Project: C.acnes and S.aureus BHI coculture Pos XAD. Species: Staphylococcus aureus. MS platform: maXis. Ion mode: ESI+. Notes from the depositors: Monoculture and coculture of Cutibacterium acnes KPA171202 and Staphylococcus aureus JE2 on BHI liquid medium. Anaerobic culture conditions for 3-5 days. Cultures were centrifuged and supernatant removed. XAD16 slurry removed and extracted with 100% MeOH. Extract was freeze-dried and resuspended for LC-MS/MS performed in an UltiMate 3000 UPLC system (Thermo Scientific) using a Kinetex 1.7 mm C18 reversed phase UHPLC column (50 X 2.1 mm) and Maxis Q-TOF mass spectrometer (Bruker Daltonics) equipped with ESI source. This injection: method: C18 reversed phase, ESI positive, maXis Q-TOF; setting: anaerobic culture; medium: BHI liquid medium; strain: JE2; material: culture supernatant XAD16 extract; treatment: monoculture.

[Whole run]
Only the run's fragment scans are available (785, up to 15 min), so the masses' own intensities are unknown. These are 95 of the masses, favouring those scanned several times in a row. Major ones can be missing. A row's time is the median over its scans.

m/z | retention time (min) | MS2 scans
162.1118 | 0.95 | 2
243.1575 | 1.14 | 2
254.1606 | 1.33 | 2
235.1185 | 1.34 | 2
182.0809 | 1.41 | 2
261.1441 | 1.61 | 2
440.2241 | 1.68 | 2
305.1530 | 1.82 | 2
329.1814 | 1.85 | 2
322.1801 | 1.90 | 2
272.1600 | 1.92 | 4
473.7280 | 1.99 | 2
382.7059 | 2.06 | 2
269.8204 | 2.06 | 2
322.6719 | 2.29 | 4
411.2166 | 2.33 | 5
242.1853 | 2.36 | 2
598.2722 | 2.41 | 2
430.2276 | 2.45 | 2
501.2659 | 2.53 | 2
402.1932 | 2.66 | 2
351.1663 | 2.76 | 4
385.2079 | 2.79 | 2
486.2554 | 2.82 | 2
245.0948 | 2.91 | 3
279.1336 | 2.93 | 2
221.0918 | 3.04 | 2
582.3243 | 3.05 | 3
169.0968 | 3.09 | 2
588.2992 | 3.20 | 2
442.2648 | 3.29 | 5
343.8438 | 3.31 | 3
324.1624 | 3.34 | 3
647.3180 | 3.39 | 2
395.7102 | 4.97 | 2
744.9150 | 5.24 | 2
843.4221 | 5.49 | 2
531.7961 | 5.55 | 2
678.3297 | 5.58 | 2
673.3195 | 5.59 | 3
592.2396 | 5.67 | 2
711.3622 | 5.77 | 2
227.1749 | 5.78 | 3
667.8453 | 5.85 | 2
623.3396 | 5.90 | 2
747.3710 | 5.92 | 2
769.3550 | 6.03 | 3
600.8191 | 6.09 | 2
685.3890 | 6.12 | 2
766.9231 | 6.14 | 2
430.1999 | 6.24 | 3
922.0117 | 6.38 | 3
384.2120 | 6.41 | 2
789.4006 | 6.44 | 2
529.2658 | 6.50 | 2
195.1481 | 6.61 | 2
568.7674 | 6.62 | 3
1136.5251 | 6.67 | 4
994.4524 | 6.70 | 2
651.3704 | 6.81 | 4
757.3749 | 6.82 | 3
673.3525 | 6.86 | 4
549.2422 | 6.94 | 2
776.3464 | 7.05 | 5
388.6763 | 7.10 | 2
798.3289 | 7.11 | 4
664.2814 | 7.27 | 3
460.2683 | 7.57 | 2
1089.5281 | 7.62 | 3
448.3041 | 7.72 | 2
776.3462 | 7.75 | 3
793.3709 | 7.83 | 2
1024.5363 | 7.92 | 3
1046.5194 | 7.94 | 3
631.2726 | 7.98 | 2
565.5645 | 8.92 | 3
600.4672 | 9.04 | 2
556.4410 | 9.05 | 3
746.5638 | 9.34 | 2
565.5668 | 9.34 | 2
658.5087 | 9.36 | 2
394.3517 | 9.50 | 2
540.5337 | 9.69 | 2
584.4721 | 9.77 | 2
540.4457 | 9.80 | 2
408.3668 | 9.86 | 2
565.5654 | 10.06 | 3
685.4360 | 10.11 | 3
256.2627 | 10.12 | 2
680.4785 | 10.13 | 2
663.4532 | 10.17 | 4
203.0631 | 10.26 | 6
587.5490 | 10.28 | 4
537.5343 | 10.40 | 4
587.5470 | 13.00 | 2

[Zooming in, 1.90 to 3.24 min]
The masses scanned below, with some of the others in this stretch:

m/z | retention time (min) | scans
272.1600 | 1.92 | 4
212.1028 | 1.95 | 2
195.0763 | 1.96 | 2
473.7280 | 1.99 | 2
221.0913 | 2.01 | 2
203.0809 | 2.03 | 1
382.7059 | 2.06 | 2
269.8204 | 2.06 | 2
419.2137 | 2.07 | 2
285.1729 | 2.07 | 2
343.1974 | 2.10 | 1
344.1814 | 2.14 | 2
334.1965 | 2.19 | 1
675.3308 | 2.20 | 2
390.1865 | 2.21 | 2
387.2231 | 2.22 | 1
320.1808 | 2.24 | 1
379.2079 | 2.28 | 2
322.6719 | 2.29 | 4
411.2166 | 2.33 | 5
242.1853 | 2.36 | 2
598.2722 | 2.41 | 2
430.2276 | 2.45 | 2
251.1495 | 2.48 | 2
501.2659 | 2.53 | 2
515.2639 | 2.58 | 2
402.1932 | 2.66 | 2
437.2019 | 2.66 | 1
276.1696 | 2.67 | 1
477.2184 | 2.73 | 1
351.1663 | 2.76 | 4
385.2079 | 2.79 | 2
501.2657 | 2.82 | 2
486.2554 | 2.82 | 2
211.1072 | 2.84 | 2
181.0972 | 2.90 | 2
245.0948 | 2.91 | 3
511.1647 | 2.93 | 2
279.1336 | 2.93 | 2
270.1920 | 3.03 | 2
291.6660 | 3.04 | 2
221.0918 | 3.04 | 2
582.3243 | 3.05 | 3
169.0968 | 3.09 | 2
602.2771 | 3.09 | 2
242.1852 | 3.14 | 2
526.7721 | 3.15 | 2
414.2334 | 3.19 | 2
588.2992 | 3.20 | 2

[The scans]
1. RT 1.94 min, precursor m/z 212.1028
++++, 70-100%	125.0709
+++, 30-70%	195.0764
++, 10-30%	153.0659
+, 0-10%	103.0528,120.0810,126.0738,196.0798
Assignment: Likely formula C9H13N3O3 ([M+H]+, ion C9H14N3O3+). Likely class: Carboxylic acids and derivatives.
Chance of each structure for C9H13N3O3 [M+H]+: NC(=O)CC1NC(=O)C2CCCN2C1=O (in silico), p=0.06; 2-amino-3-(4,6-dimethyl-2-oxopyrimidin-1-yl)propanoic acid, Cc1cc(C)n(CC(N)C(=O)O)c(=O)n1, p=0.04; not listed, p=0.90
Assigned peaks: 195.0764 C9H11N2O3+ (NH3 lost); 153.0659 C7H9N2O2+ (C2H5NO lost); 125.0709 C6H9N2O+ (C3H5NO2 lost); 120.0810 C8H10N+ (CH4N2O3 lost)

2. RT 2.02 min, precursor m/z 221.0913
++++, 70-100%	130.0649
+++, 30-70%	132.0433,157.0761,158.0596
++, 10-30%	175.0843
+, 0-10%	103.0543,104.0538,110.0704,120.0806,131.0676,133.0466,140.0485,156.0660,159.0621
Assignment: Likely formula C11H12N2O3 ([M+H]+, ion C11H13N2O3+). Likely class: Indoles and derivatives.
Chance of each structure for C11H12N2O3 [M+H]+: Oxindolylalanine, NC(CC1C(=O)Nc2ccccc21)C(=O)O, p=0.29; 2-amino-3-(3-hydroxyindol-3-yl)propanoic acid, NC(CC1(O)C=Nc2ccccc21)C(=O)O, p=0.05; 2-(3-amino-2-oxo-3,4-dihydro-1H-quinolin-4-yl)acetic acid, NC1C(=O)Nc2ccccc2C1CC(=O)O, p=0.04; NC1CC2(O)C(O)c3ccccc3N2C1=O (in silico), p=0.03; not listed, p=0.59
Assigned peaks: 158.0596 C10H8NO+ (CH5NO2 lost); 157.0761 C10H9N2+ (CH2O2 + H2O lost); 132.0433 C8H6NO+ (C3H7NO2 lost); 130.0649 C9H8N+ (C2H5NO3 lost); 103.0543 C8H7+

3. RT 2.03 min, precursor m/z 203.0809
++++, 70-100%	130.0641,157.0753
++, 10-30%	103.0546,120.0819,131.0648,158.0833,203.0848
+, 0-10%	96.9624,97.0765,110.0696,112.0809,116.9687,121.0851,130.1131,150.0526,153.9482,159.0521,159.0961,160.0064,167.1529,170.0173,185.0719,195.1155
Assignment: Comes out with scan 2, and the two masses fit one molecule, C11H12N2O3, as [M+H]+ there and [M+H-H2O]+ here. The ion is then C11H11N2O2+.
Assigned peaks: 158.0833 C10H10N2+•; 157.0753 C10H9N2+ (CH2O2 lost); 130.0641 C9H8N+ (C2H3NO2 lost); 103.0546 C8H7+

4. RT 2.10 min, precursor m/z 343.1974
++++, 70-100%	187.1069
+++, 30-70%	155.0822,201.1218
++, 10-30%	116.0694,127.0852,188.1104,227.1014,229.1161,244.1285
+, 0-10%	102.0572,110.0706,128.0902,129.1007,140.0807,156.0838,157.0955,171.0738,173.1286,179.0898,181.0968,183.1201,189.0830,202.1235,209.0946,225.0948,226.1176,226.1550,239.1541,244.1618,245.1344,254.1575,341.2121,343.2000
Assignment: Likely formula C15H26N4O5 ([M+H]+, ion C15H27N4O5+). Likely class: Polypeptides.
Chance of each structure for C15H26N4O5 [M+H]+: CC(NC(=O)C1CCCN1C(=O)CNC(=O)C(N)C(C)C)C(=O)O (in silico), p=0.12; not listed, p=0.88
Assigned peaks: 343.2000 precursor; 244.1285 C10H18N3O4+ (C5H9NO lost); 229.1161 C10H17N2O4+; 227.1014 C10H15N2O4+; 226.1176 C10H16N3O3+; 201.1218 C9H17N2O3+; 187.1069 C8H15N2O3+; 173.1286 C8H17N2O2+; 140.0807 C6H10N3O+; 127.0852 C6H11N2O+; 116.0694 C5H10NO2+; 110.0706 C5H8N3+

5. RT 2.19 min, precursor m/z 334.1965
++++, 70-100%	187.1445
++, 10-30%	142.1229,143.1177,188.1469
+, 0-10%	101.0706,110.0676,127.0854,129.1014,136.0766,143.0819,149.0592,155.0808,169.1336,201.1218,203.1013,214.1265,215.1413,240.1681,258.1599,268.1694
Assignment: Likely formula C14H27N3O6 ([M+H]+, ion C14H28N3O6+). Likely class: Polypeptides.
Chance of each structure for C14H27N3O6 [M+H]+: Leu-Thr-Thr, CC(C)CC(N)C(=O)NC(C(=O)NC(C(=O)O)C(C)O)C(C)O, p=0.09; Ile-Thr-Thr, CCC(C)C(N)C(=O)NC(C(=O)NC(C(=O)O)C(C)O)C(C)O, p=0.04; Thr-Ile-Thr, CCC(C)C(NC(=O)C(N)C(C)O)C(=O)NC(C(=O)O)C(C)O, p=0.04; not listed, p=0.83
Assigned peaks: 201.1218 C9H17N2O3+; 187.1445 C9H19N2O2+; 169.1336 C9H17N2O+; 155.0808 C7H11N2O2+; 143.1177 C7H15N2O+; 143.0819 C6H11N2O2+; 142.1229 C8H16NO+; 129.1014 C6H13N2O+; 101.0706 C4H9N2O+

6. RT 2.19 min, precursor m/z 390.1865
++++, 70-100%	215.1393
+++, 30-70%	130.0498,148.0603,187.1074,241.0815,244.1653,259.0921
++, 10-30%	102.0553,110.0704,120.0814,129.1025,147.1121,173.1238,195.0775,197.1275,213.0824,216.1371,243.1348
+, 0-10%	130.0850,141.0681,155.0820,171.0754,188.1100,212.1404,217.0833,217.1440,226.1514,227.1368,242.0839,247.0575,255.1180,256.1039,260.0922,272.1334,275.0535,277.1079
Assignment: Likely formula C16H27N3O8 ([M+H]+, ion C16H28N3O8+). Likely class: Polypeptides.
Chance of each structure for C16H27N3O8 [M+H]+: Leu-Glu-Glu, CC(C)CC(N)C(=O)NC(CCC(=O)O)C(=O)NC(CCC(=O)O)C(=O)O, p=0.14; Ile-Glu-Glu, CCC(C)C(N)C(=O)NC(CCC(=O)O)C(=O)NC(CCC(=O)O)C(=O)O, p=0.10; not listed, p=0.76
Assigned peaks: 277.1079 C15H17O5+; 272.1334 C9H22NO8+; 260.0922 C14H14NO4+; 259.0921 C10H15N2O6+; 255.1180 C8H19N2O7+; 244.1653 C11H22N3O3+; 243.1348 C14H17N3O+•; 241.0815 C10H13N2O5+; 227.1368 C11H19N2O3+; 216.1371 C14H18NO+; 215.1393 C10H19N2O3+; 197.1275 C10H17N2O2+; 195.0775 C12H9N3+•; 187.1074 C8H15N2O3+; 171.0754 C7H11N2O3+; 148.0603 C5H10NO4+; 147.1121 C6H15N2O2+; 130.0850 C6H12NO2+; 130.0498 C5H8NO3+; 129.1025 C6H13N2O+; 120.0814 C8H10N+; 110.0704 C5H8N3+; 102.0553 C4H8NO2+

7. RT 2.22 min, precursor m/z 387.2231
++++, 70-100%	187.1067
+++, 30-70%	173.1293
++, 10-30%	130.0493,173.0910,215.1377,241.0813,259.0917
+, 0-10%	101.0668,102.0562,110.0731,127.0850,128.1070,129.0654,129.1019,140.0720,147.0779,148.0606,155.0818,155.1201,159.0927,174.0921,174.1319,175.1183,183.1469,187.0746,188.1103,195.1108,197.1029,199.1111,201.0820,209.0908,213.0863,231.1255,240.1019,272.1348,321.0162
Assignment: Likely formula C17H30N4O6 ([M+H]+, ion C17H31N4O6+).
Chance of each structure for C17H30N4O6 [M+H]+: CCC(C)C(NC(=O)C(N)CO)C(=O)N1CCCC1C(=O)NC(C)C(=O)O (in silico), p=0.08; CC(C)CC(NC(=O)C(N)CO)C(=O)N1CCCC1C(=O)NC(C)C(=O)O (in silico), p=0.07; CC(NC(=O)C1CCCN1C(=O)C(NC(=O)C(N)C(C)O)C(C)C)C(=O)O (in silico), p=0.03; not listed, p=0.82
Assigned peaks: 259.0917 C10H15N2O6+; 241.0813 C10H13N2O5+; 215.1377 C10H19N2O3+; 213.0863 C9H13N2O4+; 199.1111 C14H15O+; 197.1029 C8H13N4O2+; 187.1067 C8H15N2O3+; 187.0746 C12H11O2+; 175.1183 C6H15N4O2+; 173.0910 C7H13N2O3+; 155.0818 C7H11N2O2+; 148.0606 C5H10NO4+; 130.0493 C5H8NO3+; 129.1019 C6H13N2O+; 128.1070 C7H14NO+

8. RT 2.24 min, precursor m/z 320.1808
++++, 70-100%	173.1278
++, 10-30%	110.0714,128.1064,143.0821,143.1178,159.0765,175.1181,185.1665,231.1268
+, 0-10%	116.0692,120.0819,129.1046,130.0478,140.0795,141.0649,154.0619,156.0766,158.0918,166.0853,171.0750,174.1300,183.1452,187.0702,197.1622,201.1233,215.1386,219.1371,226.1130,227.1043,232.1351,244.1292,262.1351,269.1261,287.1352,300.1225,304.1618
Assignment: Likely formula C13H25N3O6 ([M+H]+, ion C13H26N3O6+).
Assigned peaks: 244.1292 C10H18N3O4+ (C3H8O2 lost); 201.1233 C9H17N2O3+; 187.0702 C7H11N2O4+; 173.1278 C8H17N2O2+; 171.0750 C7H11N2O3+; 159.0765 C6H11N2O3+; 158.0918 C6H12N3O2+; 156.0766 C6H10N3O2+; 143.1178 C7H15N2O+; 128.1064 C7H14NO+; 116.0692 C5H10NO2+; 110.0714 C5H8N3+

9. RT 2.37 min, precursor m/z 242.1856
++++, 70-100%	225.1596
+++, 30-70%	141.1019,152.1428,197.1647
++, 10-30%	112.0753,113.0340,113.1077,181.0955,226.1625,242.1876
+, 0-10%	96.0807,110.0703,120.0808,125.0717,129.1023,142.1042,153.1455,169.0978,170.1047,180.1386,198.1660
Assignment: Likely formula C12H23N3O2 ([M+H]+, ion C12H24N3O2+).
Chance of each structure for C12H23N3O2 [M+H]+: 3-(4-aminobutyl)-6-(2-methylpropyl)piperazine-2,5-dione, CC(C)CC1NC(=O)C(CCCCN)NC1=O, p=0.25; 3-(4-aminobutyl)-6-[(2S)-butan-2-yl]piperazine-2,5-dione, CCC(C)C1NC(=O)C(CCCCN)NC1=O (in silico), p=0.06; not listed, p=0.69
Assigned peaks: 242.1876 precursor; 225.1596 C12H21N2O2+ (NH3 lost); 197.1647 C11H21N2O+ (CH3NO lost); 180.1386 C11H18NO+ (CH6N2O lost); 152.1428 C10H18N+ (C2H6N2O2 lost); 141.1019 C7H13N2O+; 129.1023 C6H13N2O+; 120.0808 C8H10N+; 113.1077 C6H13N2+; 113.0340 C4H5N2O2+; 112.0753 C6H10NO+; 110.0703 C5H8N3+; 96.0807 C6H10N+

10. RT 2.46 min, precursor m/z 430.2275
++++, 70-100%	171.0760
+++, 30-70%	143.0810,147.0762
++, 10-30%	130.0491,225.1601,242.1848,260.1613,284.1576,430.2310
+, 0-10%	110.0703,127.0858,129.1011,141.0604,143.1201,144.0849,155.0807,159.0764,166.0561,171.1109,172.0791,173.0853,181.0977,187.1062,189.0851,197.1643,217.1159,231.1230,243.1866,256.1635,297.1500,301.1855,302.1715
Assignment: Likely formula C18H31N5O7 ([M+H]+, ion C18H32N5O7+).
Assigned peaks: 430.2310 precursor; 301.1855 C13H25N4O4+; 242.1848 C12H24N3O2+; 225.1601 C12H21N2O2+; 187.1062 C8H15N2O3+; 171.0760 C7H11N2O3+; 159.0764 C6H11N2O3+; 147.0762 C5H11N2O3+; 143.0810 C6H11N2O2+; 130.0491 C5H8NO3+; 127.0858 C6H11N2O+; 110.0703 C5H8N3+

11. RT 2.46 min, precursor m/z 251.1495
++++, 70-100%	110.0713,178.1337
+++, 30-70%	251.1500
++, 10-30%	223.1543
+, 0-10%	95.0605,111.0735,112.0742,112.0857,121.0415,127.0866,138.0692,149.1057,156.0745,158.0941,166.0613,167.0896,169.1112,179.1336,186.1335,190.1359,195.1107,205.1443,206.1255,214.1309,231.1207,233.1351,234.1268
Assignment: The ion is C12H19N4O2+. Likely class: Carboxylic acids and derivatives.
Chance of each structure for C12H18N4O2 [M+H]+: Cyclo(histidyl-leucyl), CC(C)CC1NC(=O)C(Cc2cnc[nH]2)NC1=O, p=0.10; not listed, p=0.90
Assigned peaks: 251.1500 precursor; 223.1543 C11H19N4O+ (CO lost); 205.1443 C11H17N4+ (CH2O2 lost); 178.1337 C10H16N3+ (C2H3NO2 lost); 166.0613 C7H8N3O2+ (C5H11N lost); 110.0713 C5H8N3+; 95.0605 C5H7N2+

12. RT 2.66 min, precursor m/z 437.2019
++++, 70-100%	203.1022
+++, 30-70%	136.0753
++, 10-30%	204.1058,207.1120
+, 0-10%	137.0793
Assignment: Likely formula C20H28N4O7 ([M+H]+, ion C20H29N4O7+). Likely class: Polypeptides.
Chance of each structure for C20H28N4O7 [M+H]+: CC(N)C(=O)NC(Cc1ccc(O)cc1)C(=O)N1CCCC1C(=O)NC(CO)C(=O)O (in silico), p=0.21; not listed, p=0.79
Assigned peaks: 207.1120 C11H15N2O2+; 203.1022 C8H15N2O4+; 136.0753 C8H10NO+

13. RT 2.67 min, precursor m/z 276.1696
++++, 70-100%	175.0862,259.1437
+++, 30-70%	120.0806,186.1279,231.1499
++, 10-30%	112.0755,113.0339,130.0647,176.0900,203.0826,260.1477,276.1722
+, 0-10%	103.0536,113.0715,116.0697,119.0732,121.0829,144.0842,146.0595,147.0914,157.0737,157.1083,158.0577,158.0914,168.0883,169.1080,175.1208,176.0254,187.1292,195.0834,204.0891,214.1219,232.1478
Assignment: The ion is C15H22N3O2+. Likely class: Carboxylic acids and derivatives.
Assigned peaks: 276.1722 precursor; 259.1437 C15H19N2O2+ (NH3 lost); 231.1499 C14H19N2O+ (CH3NO lost); 214.1219 C14H16NO+ (CH6N2O lost); 186.1279 C13H16N+ (C2H6N2O2 lost); 175.0862 C10H11N2O+; 147.0914 C9H11N2+; 146.0595 C9H8NO+; 130.0647 C9H8N+; 120.0806 C8H10N+; 113.0715 C5H9N2O+; 113.0339 C4H5N2O2+; 112.0755 C6H10NO+

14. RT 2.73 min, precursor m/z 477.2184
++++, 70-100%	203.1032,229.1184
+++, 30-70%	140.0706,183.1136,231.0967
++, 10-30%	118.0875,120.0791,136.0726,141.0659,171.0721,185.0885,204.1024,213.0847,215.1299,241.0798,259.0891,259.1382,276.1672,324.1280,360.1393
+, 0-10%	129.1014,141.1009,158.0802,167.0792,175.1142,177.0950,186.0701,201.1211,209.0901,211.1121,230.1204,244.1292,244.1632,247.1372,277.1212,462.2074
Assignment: Likely formula C19H32N4O10 ([M+H]+, ion C19H33N4O10+). Likely class: Polypeptides.
Chance of each structure for C19H32N4O10 [M+H]+: CC(C)C(NC(=O)C(CCC(=O)O)NC(=O)C(CCC(=O)O)NC(=O)C(N)C(C)O)C(=O)O (in silico), p=0.14; not listed, p=0.86
Assigned peaks: 360.1393 C14H22N3O8+; 324.1280 C12H22NO9+; 259.1382 C10H19N4O4+; 244.1632 C11H22N3O3+; 244.1292 C10H18N3O4+; 241.0798 C10H13N2O5+; 231.0967 C9H15N2O5+; 229.1184 C10H17N2O4+; 215.1299 C14H17NO+•; 211.1121 C15H15O+; 209.0901 C10H13N2O3+; 204.1024 C12H14NO2+; 203.1032 C8H15N2O4+; 158.0802 C7H12NO3+; 141.1009 C7H13N2O+; 141.0659 C6H9N2O2+; 140.0706 C7H10NO2+; 129.1014 C6H13N2O+

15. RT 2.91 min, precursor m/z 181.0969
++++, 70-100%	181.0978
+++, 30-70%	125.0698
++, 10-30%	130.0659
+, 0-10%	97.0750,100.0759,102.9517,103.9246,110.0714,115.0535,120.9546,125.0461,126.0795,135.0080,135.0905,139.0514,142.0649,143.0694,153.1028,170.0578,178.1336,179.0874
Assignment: The ion is C9H13N2O2+.
Assigned peaks: 181.0978 precursor; 153.1028 C8H13N2O+ (CO lost); 125.0698 C6H9N2O+ (C3H4O lost); 100.0759 C5H10NO+ (C4H3NO lost); 97.0750 C5H9N2+ (C4H4O2 lost)

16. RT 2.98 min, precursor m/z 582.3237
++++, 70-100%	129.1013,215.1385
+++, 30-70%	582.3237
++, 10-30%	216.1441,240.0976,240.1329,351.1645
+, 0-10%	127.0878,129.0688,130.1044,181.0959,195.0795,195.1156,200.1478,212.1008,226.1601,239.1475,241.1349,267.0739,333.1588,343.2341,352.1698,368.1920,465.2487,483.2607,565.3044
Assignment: Likely formula C26H43N7O8 ([M+H]+, ion C26H44N7O8+). Likely class: Polypeptides.
Assigned peaks: 582.3237 precursor; 368.1920 C16H26N5O5+; 351.1645 C16H23N4O5+; 240.1329 C11H18N3O3+; 215.1385 C10H19N2O3+; 195.0795 C14H11O+; 129.1013 C6H13N2O+

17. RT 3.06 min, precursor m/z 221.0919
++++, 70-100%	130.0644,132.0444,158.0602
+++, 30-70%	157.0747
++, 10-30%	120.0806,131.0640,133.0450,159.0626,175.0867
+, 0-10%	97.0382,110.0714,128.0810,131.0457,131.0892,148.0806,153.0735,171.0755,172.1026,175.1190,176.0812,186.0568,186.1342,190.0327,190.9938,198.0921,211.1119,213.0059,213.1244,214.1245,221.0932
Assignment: Likely formula C11H12N2O3 ([M+H]+, ion C11H13N2O3+). Likely class: Indoles and derivatives.
Chance of each structure for C11H12N2O3 [M+H]+: Oxindolylalanine, NC(CC1C(=O)Nc2ccccc21)C(=O)O, p=0.21; 2-amino-3-(3-hydroxyindol-3-yl)propanoic acid, NC(CC1(O)C=Nc2ccccc21)C(=O)O, p=0.05; 2-(3-amino-2-oxo-3,4-dihydro-1H-quinolin-4-yl)acetic acid, NC1C(=O)Nc2ccccc2C1CC(=O)O, p=0.04; NC1CC2(O)C(O)c3ccccc3N2C1=O (in silico), p=0.03; not listed, p=0.67
Assigned peaks: 221.0932 precursor; 175.0867 C10H11N2O+ (CH2O2 lost); 171.0755 C7H11N2O3+ (C4H2 lost); 158.0602 C10H8NO+ (CH5NO2 lost); 157.0747 C10H9N2+ (CH2O2 + H2O lost); 132.0444 C8H6NO+ (C3H7NO2 lost); 131.0457 C4H7N2O3+ (C7H6 lost); 130.0644 C9H8N+ (C2H5NO3 lost); 120.0806 C8H10N+

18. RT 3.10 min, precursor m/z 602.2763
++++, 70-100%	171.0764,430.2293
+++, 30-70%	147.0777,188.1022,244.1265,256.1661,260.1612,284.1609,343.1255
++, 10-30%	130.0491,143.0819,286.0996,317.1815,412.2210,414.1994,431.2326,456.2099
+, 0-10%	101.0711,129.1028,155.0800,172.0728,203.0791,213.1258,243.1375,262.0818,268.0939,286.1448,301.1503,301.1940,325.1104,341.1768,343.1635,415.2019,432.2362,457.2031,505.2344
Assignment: Likely formula C24H39N7O11 ([M+H]+, ion C24H40N7O11+). Likely class: Carboxylic acids and derivatives.
Assigned peaks: 343.1635 C19H23N2O4+; 341.1768 C10H25N6O7+; 317.1815 C13H25N4O5+; 301.1503 C12H21N4O5+; 268.0939 C12H10N7O+; 244.1265 C8H16N6O3+•; 243.1375 C16H19O2+; 213.1258 C15H17O+; 188.1022 C7H14N3O3+; 171.0764 C7H11N2O3+; 147.0777 C8H9N3+•; 143.0819 C6H11N2O2+; 130.0491 C5H8NO3+; 129.1028 C6H13N2O+; 101.0711 C4H9N2O+

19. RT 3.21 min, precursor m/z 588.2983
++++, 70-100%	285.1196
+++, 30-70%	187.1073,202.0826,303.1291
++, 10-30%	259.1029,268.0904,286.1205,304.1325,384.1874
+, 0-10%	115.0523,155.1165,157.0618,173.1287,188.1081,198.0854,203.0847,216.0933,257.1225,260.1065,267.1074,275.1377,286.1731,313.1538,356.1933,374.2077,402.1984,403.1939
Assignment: Likely formula C24H41N7O10 ([M+H]+, ion C24H42N7O10+). Likely class: Carboxylic acids and derivatives.
Assigned peaks: 275.1377 C15H19N2O3+; 187.1073 C8H15N2O3+

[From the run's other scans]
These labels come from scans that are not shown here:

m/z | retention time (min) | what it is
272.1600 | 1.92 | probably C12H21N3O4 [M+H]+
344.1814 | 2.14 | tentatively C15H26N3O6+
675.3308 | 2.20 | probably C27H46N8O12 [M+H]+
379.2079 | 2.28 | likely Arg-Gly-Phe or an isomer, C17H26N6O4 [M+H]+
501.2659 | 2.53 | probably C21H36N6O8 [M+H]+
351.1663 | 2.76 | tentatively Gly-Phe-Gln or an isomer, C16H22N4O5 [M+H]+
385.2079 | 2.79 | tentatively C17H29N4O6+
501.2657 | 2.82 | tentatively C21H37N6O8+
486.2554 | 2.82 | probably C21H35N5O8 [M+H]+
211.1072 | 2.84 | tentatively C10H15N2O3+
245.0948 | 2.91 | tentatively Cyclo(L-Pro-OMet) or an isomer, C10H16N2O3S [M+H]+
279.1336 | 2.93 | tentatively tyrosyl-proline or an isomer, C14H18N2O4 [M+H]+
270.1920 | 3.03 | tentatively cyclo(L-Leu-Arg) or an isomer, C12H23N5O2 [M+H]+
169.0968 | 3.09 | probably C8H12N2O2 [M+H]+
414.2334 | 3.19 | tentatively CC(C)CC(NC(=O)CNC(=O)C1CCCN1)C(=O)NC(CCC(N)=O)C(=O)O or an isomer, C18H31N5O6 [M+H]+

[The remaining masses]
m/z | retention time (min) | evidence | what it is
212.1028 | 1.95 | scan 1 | probably C9H13N3O3 [M+H]+
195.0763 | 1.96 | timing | probably [M+H-NH3]+ of the molecule that gives 212.1028 (C9H13N3O3)
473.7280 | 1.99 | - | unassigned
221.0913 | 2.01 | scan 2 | probably C11H12N2O3 [M+H]+
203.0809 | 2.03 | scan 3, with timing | probably [M+H-H2O]+ of the molecule that gives 221.0913 (C11H12N2O3)
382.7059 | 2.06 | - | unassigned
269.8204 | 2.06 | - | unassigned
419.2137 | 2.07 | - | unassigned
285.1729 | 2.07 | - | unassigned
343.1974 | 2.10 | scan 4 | probably C15H26N4O5 [M+H]+
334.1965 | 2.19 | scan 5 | probably C14H27N3O6 [M+H]+
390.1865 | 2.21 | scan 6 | probably C16H27N3O8 [M+H]+
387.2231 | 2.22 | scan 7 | probably C17H30N4O6 [M+H]+
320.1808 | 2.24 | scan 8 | probably C13H25N3O6 [M+H]+
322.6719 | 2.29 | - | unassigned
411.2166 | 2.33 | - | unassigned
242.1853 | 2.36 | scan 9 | probably C12H23N3O2 [M+H]+
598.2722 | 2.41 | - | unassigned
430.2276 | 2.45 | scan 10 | probably C18H31N5O7 [M+H]+
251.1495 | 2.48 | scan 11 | C12H19N4O2+
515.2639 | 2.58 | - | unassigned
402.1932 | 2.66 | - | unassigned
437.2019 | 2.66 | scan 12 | probably C20H28N4O7 [M+H]+
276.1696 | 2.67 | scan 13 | C15H22N3O2+
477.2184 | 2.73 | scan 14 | probably C19H32N4O10 [M+H]+
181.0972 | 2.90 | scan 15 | C9H13N2O2+
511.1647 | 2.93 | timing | probably [2M+Na]+ of the molecule that gives 245.0948 (tentatively Cyclo(L-Pro-OMet) or an isomer)
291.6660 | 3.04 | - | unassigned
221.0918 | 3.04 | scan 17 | probably C11H12N2O3 [M+H]+
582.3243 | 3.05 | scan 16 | probably C26H43N7O8 [M+H]+
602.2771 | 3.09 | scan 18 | probably C24H39N7O11 [M+H]+
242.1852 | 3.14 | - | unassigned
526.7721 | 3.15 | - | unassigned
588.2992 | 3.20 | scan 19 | probably C24H41N7O10 [M+H]+

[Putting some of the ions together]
- At 1.95 min, 2 masses probably come from one molecule, C9H13N3O3: 212.1028 [M+H]+ and 195.0763 [M+H-NH3]+.
- At 2.01 min, 2 masses probably come from one molecule, C11H12N2O3: 221.0913 [M+H]+ and 203.0809 [M+H-H2O]+.
- At 2.91 min, 2 masses probably come from one molecule, tentatively Cyclo(L-Pro-OMet) or an isomer (C10H16N2O3S): 245.0948 [M+H]+ and 511.1647 [2M+Na]+.